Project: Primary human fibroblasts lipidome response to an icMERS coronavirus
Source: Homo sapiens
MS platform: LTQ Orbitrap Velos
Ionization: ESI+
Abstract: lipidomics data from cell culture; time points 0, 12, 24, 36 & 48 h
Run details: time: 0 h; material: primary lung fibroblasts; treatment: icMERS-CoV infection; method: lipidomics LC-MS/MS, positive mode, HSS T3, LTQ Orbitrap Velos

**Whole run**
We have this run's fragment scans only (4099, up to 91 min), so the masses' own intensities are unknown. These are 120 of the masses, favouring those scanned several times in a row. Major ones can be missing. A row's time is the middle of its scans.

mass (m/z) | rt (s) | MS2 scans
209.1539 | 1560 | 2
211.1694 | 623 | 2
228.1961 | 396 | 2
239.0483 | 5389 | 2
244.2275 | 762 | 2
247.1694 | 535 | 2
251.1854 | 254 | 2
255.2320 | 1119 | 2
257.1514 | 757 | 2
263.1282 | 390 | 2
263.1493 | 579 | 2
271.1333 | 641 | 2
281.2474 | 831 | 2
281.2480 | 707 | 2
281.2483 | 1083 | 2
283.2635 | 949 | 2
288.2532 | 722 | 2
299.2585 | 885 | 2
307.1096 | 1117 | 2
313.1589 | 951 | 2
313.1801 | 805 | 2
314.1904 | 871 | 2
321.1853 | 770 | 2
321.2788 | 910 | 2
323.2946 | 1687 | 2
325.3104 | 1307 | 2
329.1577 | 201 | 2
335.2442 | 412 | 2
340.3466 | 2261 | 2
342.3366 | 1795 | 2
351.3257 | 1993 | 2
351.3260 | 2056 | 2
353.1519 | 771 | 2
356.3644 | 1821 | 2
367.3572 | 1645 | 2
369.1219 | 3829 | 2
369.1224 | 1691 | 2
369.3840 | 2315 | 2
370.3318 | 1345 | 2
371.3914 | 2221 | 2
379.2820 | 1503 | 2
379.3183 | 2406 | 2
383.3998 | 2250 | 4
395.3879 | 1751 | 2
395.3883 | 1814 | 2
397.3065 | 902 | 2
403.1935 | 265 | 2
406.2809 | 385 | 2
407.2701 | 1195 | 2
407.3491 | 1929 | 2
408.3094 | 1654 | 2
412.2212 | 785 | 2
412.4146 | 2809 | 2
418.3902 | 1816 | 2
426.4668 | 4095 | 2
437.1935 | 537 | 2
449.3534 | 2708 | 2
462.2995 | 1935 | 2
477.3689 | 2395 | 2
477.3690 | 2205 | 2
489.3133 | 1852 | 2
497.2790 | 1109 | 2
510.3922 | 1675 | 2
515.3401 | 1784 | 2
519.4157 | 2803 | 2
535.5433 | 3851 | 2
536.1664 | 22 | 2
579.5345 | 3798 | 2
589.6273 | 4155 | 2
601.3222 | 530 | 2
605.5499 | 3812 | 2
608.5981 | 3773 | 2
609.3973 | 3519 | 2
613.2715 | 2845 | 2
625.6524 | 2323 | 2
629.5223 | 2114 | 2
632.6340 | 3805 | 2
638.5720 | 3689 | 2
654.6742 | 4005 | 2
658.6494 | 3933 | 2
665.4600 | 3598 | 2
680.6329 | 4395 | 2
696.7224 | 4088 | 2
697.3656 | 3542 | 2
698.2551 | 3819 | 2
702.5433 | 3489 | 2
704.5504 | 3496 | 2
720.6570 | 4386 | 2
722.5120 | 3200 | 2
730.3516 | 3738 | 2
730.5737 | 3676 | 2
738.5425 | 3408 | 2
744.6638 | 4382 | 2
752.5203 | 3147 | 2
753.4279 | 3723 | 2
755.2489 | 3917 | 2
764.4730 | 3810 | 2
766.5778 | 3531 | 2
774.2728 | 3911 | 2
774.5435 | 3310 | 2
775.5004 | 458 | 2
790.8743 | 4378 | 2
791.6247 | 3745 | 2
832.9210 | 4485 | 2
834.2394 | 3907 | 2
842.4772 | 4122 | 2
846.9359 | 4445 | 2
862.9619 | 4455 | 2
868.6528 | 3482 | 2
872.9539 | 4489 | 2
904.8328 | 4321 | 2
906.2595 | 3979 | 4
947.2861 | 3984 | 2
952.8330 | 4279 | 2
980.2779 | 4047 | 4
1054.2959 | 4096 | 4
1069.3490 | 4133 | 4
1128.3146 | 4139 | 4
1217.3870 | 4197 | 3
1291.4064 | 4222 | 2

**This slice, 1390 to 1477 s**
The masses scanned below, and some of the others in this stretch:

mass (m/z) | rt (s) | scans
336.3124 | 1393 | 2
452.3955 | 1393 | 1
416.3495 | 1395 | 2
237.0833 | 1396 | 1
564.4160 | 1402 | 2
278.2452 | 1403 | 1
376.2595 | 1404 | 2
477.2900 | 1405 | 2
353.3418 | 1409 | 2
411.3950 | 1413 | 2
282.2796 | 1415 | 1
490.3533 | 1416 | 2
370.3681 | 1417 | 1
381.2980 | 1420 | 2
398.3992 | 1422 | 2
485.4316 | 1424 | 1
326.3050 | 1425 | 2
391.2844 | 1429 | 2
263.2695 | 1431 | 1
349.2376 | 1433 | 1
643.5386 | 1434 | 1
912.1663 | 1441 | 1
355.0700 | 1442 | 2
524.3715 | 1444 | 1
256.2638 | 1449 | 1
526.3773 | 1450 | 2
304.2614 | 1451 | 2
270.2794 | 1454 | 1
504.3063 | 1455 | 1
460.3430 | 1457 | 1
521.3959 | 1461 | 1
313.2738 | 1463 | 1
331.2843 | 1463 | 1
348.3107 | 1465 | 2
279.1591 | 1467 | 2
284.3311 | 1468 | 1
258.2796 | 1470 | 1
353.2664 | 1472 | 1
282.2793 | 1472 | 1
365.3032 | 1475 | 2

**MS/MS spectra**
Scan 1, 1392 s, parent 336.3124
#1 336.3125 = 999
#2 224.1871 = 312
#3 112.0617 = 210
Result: Tentatively CC(C)(C)CC(C)(C)Nc1ncnc(NC(C)(C)CC(C)(C)C)n1 (C19H37N5, [M+H]+). Likely class: Triazines.
Candidates for C19H37N5 [M+H]+, with the chance of each: CC(C)(C)CC(C)(C)Nc1ncnc(NC(C)(C)CC(C)(C)C)n1, p=51%; 2-N,4-N-bis(2-ethylhexyl)-1,3,5-triazine-2,4-diamine, CCCCC(CC)CNc1ncnc(NCC(CC)CCCC)n1, p=6%; CCC(C)(C)C(C)(C)Nc1ncnc(NC(C)(C)C(C)(C)CC)n1, p=3%; other, p=40%
Annotated peaks: 224.1871 = C11H22N5+; 336.3125 = precursor

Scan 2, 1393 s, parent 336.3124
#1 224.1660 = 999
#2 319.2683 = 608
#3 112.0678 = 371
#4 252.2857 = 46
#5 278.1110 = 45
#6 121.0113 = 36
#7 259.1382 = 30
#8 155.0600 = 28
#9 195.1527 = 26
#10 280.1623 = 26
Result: Ion formula C19H38N5+; adduct and structure open. This scan alone may not settle the call. Some main peaks are unassigned, so the spectrum may be mixed.

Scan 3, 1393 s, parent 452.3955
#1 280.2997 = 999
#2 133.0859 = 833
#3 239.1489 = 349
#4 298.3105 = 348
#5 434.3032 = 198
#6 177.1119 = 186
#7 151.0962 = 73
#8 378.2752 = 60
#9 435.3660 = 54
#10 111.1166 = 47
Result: Best ion formula, uncertain: C24H54NO6+.

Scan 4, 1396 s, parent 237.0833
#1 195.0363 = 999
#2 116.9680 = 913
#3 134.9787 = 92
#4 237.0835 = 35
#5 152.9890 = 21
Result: Likely inorganic or metal-containing ion.

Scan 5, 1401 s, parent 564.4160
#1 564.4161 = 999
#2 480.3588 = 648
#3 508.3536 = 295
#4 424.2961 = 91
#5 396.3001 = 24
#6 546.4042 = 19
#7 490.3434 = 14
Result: Best ion formula, uncertain: C35H54N3O3+.
Annotated peaks: 424.2961 = C26H38N3O2+; 480.3588 = C30H46N3O2+ loss of C5H8O; 508.3536 = C31H46N3O3+ loss of C4H8; 564.4161 = precursor

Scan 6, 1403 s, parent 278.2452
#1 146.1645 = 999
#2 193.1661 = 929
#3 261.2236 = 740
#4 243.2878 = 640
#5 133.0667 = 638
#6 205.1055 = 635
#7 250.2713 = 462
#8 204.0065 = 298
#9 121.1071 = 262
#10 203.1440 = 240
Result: Best ion formula, uncertain: C16H33NNaO+. This ion alone may not settle the call. Some main peaks are unassigned, so the spectrum may be mixed.

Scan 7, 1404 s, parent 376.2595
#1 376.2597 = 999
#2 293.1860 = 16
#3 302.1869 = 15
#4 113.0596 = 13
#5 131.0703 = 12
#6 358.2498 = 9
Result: Likely formula C21H33N3O3 ([M+H]+, ion C21H34N3O3+).
Annotated peaks: 113.0596 = C6H9O2+; 131.0703 = C6H11O3+; 293.1860 = C16H25N2O3+ loss of C5H9N; 302.1869 = C17H24N3O2+ loss of C4H10O; 358.2498 = C21H32N3O2+ loss of H2O; 376.2597 = precursor

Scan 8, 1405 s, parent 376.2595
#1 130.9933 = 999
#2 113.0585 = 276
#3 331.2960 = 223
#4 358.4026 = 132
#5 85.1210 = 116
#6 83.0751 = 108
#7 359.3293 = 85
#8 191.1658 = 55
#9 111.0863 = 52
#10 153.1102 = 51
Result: Best ion formula, uncertain: C21H34N3O3+. This scan alone may not settle the call. Some main peaks are unassigned, so the spectrum may be mixed.

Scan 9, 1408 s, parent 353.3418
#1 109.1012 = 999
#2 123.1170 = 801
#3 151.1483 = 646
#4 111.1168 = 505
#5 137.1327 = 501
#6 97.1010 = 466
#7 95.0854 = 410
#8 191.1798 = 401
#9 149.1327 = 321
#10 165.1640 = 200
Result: Likely formula C23H44O2 ([M+H]+, ion C23H45O2+).
Annotated peaks: 95.0854 = C7H11+; 97.1010 = C7H13+; 109.1012 = C8H13+; 111.1168 = C8H15+; 123.1170 = C9H15+; 137.1327 = C10H17+; 149.1327 = C11H17+; 151.1483 = C11H19+; 165.1640 = C12H21+; 191.1798 = C14H23+

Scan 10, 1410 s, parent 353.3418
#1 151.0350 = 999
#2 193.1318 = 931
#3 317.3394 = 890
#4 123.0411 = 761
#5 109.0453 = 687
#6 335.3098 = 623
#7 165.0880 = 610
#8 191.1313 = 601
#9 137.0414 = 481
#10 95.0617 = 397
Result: Ion formula C23H45O2+; adduct and structure open. This scan alone may not settle the call. Some main peaks are unassigned, so the spectrum may be mixed.

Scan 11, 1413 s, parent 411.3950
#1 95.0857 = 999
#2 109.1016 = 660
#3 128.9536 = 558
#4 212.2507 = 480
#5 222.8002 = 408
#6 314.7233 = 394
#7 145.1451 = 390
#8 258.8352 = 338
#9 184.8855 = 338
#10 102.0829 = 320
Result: Best ion formula, uncertain: C25H51N2O2+. This scan alone may not settle the call.

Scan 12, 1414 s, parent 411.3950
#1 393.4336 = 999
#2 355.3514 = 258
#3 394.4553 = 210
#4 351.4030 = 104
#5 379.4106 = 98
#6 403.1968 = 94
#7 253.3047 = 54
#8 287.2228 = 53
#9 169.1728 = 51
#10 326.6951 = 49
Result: Best ion formula, uncertain: C25H51N2O2+. This scan alone may not settle the call. Some main peaks are unassigned, so the spectrum may be mixed.

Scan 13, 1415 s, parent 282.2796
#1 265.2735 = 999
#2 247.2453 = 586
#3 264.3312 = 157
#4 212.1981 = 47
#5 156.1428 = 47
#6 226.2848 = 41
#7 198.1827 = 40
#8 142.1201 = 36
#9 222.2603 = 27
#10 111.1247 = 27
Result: Best ion formula, uncertain: C18H36NO+. Some main peaks are unassigned, so the spectrum may be mixed.

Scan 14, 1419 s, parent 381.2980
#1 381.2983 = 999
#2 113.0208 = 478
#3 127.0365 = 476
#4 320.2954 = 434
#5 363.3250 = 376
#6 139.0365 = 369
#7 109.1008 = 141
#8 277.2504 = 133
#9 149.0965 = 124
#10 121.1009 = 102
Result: Fragments with one fitting formula: 149.0965 C10H13O+, 121.1009 C9H13+, 109.1008 C8H13+.

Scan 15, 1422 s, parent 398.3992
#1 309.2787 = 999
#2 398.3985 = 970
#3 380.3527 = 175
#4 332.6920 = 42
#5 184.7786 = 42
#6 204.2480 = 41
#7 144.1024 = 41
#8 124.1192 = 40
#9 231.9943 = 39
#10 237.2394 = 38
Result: Best ion formula, uncertain: C25H52NO2+. This scan alone may not settle the call.

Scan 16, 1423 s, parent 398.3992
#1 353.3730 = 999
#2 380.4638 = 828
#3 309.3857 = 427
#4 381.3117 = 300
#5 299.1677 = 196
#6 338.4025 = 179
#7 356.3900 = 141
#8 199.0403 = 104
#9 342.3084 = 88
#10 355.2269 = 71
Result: Best ion formula, uncertain: C25H52NO2+. Some main peaks are unassigned, so the spectrum may be mixed.

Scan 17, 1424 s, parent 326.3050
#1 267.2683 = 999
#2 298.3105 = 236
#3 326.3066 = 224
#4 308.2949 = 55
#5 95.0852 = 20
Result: Likely formula C20H39NO2 ([M+H]+, ion C20H40NO2+).
Candidates for C20H39NO2 [M+H]+, with the chance of each: N-(2-oxoethyl)octadecanamide, CCCCCCCCCCCCCCCCCC(=O)NCC=O, p=26%; other, p=74%
Annotated peaks: 267.2683 = C18H35O+ loss of C2H5NO; 298.3105 = C19H40NO+ loss of CO; 308.2949 = C20H38NO+ loss of H2O; 326.3066 = precursor

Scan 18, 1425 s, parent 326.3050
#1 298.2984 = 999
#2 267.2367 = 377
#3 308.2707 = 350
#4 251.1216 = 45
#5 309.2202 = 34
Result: Ion formula C20H40NO2+; adduct and structure open. This scan alone may not settle the call. Some main peaks are unassigned, so the spectrum may be mixed.

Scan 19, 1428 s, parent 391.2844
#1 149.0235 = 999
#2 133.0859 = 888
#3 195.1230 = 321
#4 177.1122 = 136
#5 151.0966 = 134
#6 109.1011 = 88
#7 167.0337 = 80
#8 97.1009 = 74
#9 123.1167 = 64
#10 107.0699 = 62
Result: Best ion formula, uncertain: C24H39O4+.
Annotated peaks: 97.1009 = C7H13+; 107.0699 = C4H11O3+; 109.1011 = C8H13+; 123.1167 = C9H15+; 149.0235 = C8H5O3+; 151.0966 = C6H15O4+; 167.0337 = C8H7O4+

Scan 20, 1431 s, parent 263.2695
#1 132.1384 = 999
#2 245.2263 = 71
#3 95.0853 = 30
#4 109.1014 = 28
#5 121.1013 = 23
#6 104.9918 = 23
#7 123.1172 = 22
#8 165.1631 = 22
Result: Best ion formula, uncertain: C14H35N2O2+.
Annotated peaks: 132.1384 = C7H18NO+

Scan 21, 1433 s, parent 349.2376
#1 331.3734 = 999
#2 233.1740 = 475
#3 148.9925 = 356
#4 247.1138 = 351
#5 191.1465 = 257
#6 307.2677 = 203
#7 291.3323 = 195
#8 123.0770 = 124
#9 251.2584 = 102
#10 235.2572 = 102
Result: Best ion formula, uncertain: C21H33O4+. Some main peaks are unassigned, so the spectrum may be mixed.

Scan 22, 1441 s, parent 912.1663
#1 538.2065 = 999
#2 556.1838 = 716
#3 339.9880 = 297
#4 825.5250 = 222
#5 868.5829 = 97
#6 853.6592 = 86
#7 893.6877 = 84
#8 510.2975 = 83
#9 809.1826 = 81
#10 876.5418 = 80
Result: Tentatively 3-Hydroxy-3-methylglutaryl-CoA, CC(O)(CC(=O)O)CC(=O)SCCNC(=O)CCNC(=O)C(O)C(C)(C)COP(=O)(O)OP(=O)(O)OCC1OC(n2cnc3c(N)ncnc32)C(O)C1OP(=O)(O)O (C27H44N7O20P3S, [M+H]+). Likely class: Fatty Acyls.
Candidates for C27H44N7O20P3S [M+H]+, with the chance of each: 3-Hydroxy-3-methylglutaryl-CoA, CC(O)(CC(=O)O)CC(=O)SCCNC(=O)CCNC(=O)C(O)C(C)(C)COP(=O)(O)OP(=O)(O)OCC1OC(n2cnc3c(N)ncnc32)C(O)C1OP(=O)(O)O, p=58%; 3-Hydroxyadipyl-CoA, CC(C)(COP(=O)(O)OP(=O)(O)OCC1OC(n2cnc3c(N)ncnc32)C(O)C1OP(=O)(O)O)C(O)C(=O)NCCC(=O)NCCSC(=O)CC(O)CCC(=O)O, p=7%; other, p=35%
Annotated peaks: 510.2975 = C23H41N7O4P+

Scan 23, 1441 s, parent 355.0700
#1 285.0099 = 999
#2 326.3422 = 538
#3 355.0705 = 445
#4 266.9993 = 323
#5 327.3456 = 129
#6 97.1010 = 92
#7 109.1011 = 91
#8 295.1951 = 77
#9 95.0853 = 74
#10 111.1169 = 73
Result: Likely siloxane background ion.

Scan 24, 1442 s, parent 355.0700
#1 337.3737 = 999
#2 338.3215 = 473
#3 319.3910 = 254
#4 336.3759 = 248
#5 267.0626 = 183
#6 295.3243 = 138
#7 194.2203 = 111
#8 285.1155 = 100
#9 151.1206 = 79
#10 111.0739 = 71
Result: Likely siloxane background ion. This scan alone may not settle the call.

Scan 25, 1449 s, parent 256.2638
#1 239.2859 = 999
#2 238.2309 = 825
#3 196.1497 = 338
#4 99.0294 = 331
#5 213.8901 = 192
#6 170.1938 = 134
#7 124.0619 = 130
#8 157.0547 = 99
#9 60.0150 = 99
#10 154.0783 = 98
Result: Best ion formula, uncertain: C16H34NO+. Some main peaks are unassigned, so the spectrum may be mixed.

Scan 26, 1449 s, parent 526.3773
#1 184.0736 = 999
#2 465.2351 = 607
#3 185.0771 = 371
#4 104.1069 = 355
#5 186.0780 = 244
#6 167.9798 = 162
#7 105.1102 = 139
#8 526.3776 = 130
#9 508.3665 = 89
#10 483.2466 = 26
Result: Best ion formula, uncertain: C26H55NO7P+. What was isolated is the M+2 isotope of that ion.

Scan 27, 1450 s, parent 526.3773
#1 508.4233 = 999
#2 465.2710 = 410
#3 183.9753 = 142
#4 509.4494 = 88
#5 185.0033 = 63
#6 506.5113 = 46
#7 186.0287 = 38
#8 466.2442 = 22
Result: Best ion formula, uncertain: C26H55NO7P+. What was isolated is the M+2 isotope of that ion.

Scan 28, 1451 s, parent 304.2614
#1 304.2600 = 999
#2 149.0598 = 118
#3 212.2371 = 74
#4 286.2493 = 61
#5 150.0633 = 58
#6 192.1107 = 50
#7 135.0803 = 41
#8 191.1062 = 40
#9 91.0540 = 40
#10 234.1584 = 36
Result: Ion formula C18H35NNaO+; adduct and structure open. This ion alone may not settle the call.

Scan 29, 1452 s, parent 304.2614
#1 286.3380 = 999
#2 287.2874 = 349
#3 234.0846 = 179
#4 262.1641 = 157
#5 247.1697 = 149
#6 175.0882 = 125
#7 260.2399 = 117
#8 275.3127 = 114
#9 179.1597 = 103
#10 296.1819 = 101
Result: Ion formula C18H35NNaO+; adduct and structure open. This ion alone may not settle the call. Some main peaks are unassigned, so the spectrum may be mixed.

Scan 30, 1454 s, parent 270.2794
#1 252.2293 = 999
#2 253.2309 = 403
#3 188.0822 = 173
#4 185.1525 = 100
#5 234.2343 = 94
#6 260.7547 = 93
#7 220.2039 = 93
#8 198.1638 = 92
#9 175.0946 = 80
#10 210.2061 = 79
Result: Best ion formula, uncertain: C17H36NO+. Some main peaks are unassigned, so the spectrum may be mixed.

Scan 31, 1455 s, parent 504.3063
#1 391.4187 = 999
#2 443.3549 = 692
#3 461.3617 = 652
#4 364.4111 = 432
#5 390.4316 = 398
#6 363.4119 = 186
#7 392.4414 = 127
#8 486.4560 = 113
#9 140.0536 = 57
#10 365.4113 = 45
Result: Ion formula C23H48NNaO7P+; adduct and structure open. This scan alone may not settle the call. Some main peaks are unassigned, so the spectrum may be mixed.

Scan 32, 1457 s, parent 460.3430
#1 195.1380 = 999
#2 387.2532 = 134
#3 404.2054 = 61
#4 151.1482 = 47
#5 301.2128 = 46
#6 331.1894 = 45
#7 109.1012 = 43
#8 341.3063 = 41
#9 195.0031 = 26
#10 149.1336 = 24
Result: Ion formula C28H46NO4+; adduct and structure open.
Candidates for C28H42O4 [M+NH4]+, with the chance of each: CC(C)(C)c1cc(OOc2cc(C(C)(C)C)c(O)c(C(C)(C)C)c2)cc(C(C)(C)C)c1O, p=21%; other, p=79%
Annotated peaks: 109.1012 = C8H13+; 151.1482 = C11H19+; 195.1380 = C12H19O2+; 331.1894 = C20H27O4+; 341.3063 = C21H41O3+; 387.2532 = C24H35O4+ loss of C4H11N

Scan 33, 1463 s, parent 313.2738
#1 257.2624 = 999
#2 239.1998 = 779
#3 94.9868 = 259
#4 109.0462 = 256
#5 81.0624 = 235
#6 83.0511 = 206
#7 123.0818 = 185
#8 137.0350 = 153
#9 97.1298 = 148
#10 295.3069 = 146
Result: Best ion formula, uncertain: C19H37O3+. Some main peaks are unassigned, so the spectrum may be mixed.

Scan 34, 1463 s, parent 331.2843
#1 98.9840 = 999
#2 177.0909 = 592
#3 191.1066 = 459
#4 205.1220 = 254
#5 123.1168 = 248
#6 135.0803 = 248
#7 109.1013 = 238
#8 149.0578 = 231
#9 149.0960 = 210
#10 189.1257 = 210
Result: Best ion formula, uncertain: C19H39O4+. This ion alone may not settle the call.

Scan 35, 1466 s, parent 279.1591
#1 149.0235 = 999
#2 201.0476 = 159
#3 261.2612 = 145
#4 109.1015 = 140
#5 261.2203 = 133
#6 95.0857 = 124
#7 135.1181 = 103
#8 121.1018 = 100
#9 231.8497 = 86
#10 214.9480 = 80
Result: Likely formula C16H22O4 ([M+H]+, ion C16H23O4+). Likely class: Benzene and substituted derivatives.
Candidates for C16H22O4 [M+H]+, with the chance of each: Dibutyl phthalate, CCCCOC(=O)c1ccccc1C(=O)OCCCC, p=35%; Octyl hydrogen phthalate, CCCCCCCCOC(=O)c1ccccc1C(=O)O, p=3%; other, p=62%
Annotated peaks: 95.0857 = C7H11+; 109.1015 = C8H13+; 121.1018 = C9H13+; 149.0235 = C8H5O3+

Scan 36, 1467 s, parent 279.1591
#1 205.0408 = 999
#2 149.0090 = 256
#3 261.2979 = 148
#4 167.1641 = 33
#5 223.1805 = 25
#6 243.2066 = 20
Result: Ion formula C16H23O4+; adduct and structure open. This scan alone may not settle the call. Some main peaks are unassigned, so the spectrum may be mixed.

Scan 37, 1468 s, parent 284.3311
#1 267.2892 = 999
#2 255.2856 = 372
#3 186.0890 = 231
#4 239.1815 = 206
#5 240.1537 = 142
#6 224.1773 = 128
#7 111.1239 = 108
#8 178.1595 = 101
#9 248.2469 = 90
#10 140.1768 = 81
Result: Best ion formula, uncertain: C19H42N+. Some main peaks are unassigned, so the spectrum may be mixed.

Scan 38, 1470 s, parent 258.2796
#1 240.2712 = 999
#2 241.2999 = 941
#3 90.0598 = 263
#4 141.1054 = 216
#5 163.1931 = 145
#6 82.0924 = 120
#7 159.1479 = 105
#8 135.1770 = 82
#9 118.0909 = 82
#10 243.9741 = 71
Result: Best ion formula, uncertain: C16H36NO+. Some main peaks are unassigned, so the spectrum may be mixed.

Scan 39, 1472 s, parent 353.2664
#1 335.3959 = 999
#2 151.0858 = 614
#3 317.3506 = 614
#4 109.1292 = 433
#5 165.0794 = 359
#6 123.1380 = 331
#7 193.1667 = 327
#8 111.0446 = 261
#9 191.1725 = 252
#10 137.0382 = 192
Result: Fragments with one fitting formula: 111.0446 C6H7O2+.

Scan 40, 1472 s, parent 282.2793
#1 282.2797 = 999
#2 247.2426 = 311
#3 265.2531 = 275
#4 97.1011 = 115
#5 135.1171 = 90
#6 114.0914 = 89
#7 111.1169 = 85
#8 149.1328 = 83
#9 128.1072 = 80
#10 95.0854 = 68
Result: A weak lead: FA 18:1 amide, C18H35NO, [M+H]+.
Annotated peaks: 95.0854 = C7H11+; 97.1011 = C7H13+; 111.1169 = C8H15+; 114.0914 = C6H12NO+; 128.1072 = C7H14NO+; 135.1171 = C10H15+; 149.1328 = C11H17+; 247.2426 = C18H31+ loss of H2O + NH3; 265.2531 = C18H33O+ loss of NH3; 282.2797 = precursor

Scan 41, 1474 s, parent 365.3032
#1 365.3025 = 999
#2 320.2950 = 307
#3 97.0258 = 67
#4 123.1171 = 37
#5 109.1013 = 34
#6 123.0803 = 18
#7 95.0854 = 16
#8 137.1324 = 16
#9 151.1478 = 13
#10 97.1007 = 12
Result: Fragments with one fitting formula: 137.1324 C10H17+, 123.1171 C9H15+, 109.1013 C8H13+, 95.0854 C7H11+.

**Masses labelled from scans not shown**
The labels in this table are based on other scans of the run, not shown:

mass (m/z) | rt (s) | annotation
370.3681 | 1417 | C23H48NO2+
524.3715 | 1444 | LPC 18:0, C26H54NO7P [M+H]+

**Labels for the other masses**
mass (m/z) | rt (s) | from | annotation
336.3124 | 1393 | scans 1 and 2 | tentatively CC(C)(C)CC(C)(C)Nc1ncnc(NC(C)(C)CC(C)(C)C)n1, C19H37N5 [M+H]+, usually a lab contaminant
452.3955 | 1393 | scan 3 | tentatively C24H54NO6+
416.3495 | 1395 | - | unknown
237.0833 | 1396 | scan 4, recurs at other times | probably an inorganic or metal-containing ion (perhaps background, or a peak's tail)
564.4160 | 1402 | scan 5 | tentatively C35H54N3O3+
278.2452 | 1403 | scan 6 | tentatively C16H33NNaO+ (the spectrum may be mixed)
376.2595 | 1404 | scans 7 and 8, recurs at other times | probably C21H33N3O3 [M+H]+ (perhaps background, or a peak's tail)
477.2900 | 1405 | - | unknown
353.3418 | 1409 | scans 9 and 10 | probably C23H44O2 [M+H]+
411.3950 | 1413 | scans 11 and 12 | tentatively C25H51N2O2+
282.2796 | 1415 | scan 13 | tentatively C18H36NO+ (the spectrum may be mixed)
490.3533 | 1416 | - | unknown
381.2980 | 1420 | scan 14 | unknown
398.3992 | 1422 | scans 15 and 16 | tentatively C25H52NO2+
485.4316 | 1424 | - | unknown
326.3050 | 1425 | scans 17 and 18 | probably C20H39NO2 [M+H]+
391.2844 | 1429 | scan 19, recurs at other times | tentatively C24H39O4+ (perhaps background, or a peak's tail)
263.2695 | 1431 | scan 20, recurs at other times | tentatively C14H35N2O2+ (perhaps background, or a peak's tail)
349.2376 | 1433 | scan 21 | tentatively C21H33O4+ (the spectrum may be mixed)
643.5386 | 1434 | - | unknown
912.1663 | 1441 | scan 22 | tentatively 3-Hydroxy-3-methylglutaryl-CoA, C27H44N7O20P3S [M+H]+
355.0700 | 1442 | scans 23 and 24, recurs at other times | probably a siloxane background ion (perhaps background, or a peak's tail)
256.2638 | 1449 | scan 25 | tentatively C16H34NO+ (the spectrum may be mixed)
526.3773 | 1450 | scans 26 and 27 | perhaps an isotope peak of C26H55NO7P+
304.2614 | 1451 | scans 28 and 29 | probably C18H35NNaO+
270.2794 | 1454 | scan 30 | tentatively C17H36NO+ (the spectrum may be mixed)
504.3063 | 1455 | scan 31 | probably C23H48NNaO7P+ (the spectrum may be mixed)
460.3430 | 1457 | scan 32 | C28H46NO4+
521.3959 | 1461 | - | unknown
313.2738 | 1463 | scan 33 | tentatively C19H37O3+ (the spectrum may be mixed)
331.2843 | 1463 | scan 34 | tentatively C19H39O4+
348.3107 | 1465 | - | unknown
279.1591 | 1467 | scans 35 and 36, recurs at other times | probably C16H22O4 [M+H]+ (perhaps background, or a peak's tail)
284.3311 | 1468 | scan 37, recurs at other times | tentatively C19H42N+ (the spectrum may be mixed) (perhaps background, or a peak's tail)
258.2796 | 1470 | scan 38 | tentatively C16H36NO+ (the spectrum may be mixed)
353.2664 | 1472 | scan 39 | unknown
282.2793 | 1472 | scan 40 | tentatively FA 18:1 amide, C18H35NO [M+H]+, usually a lab contaminant
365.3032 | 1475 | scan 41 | unknown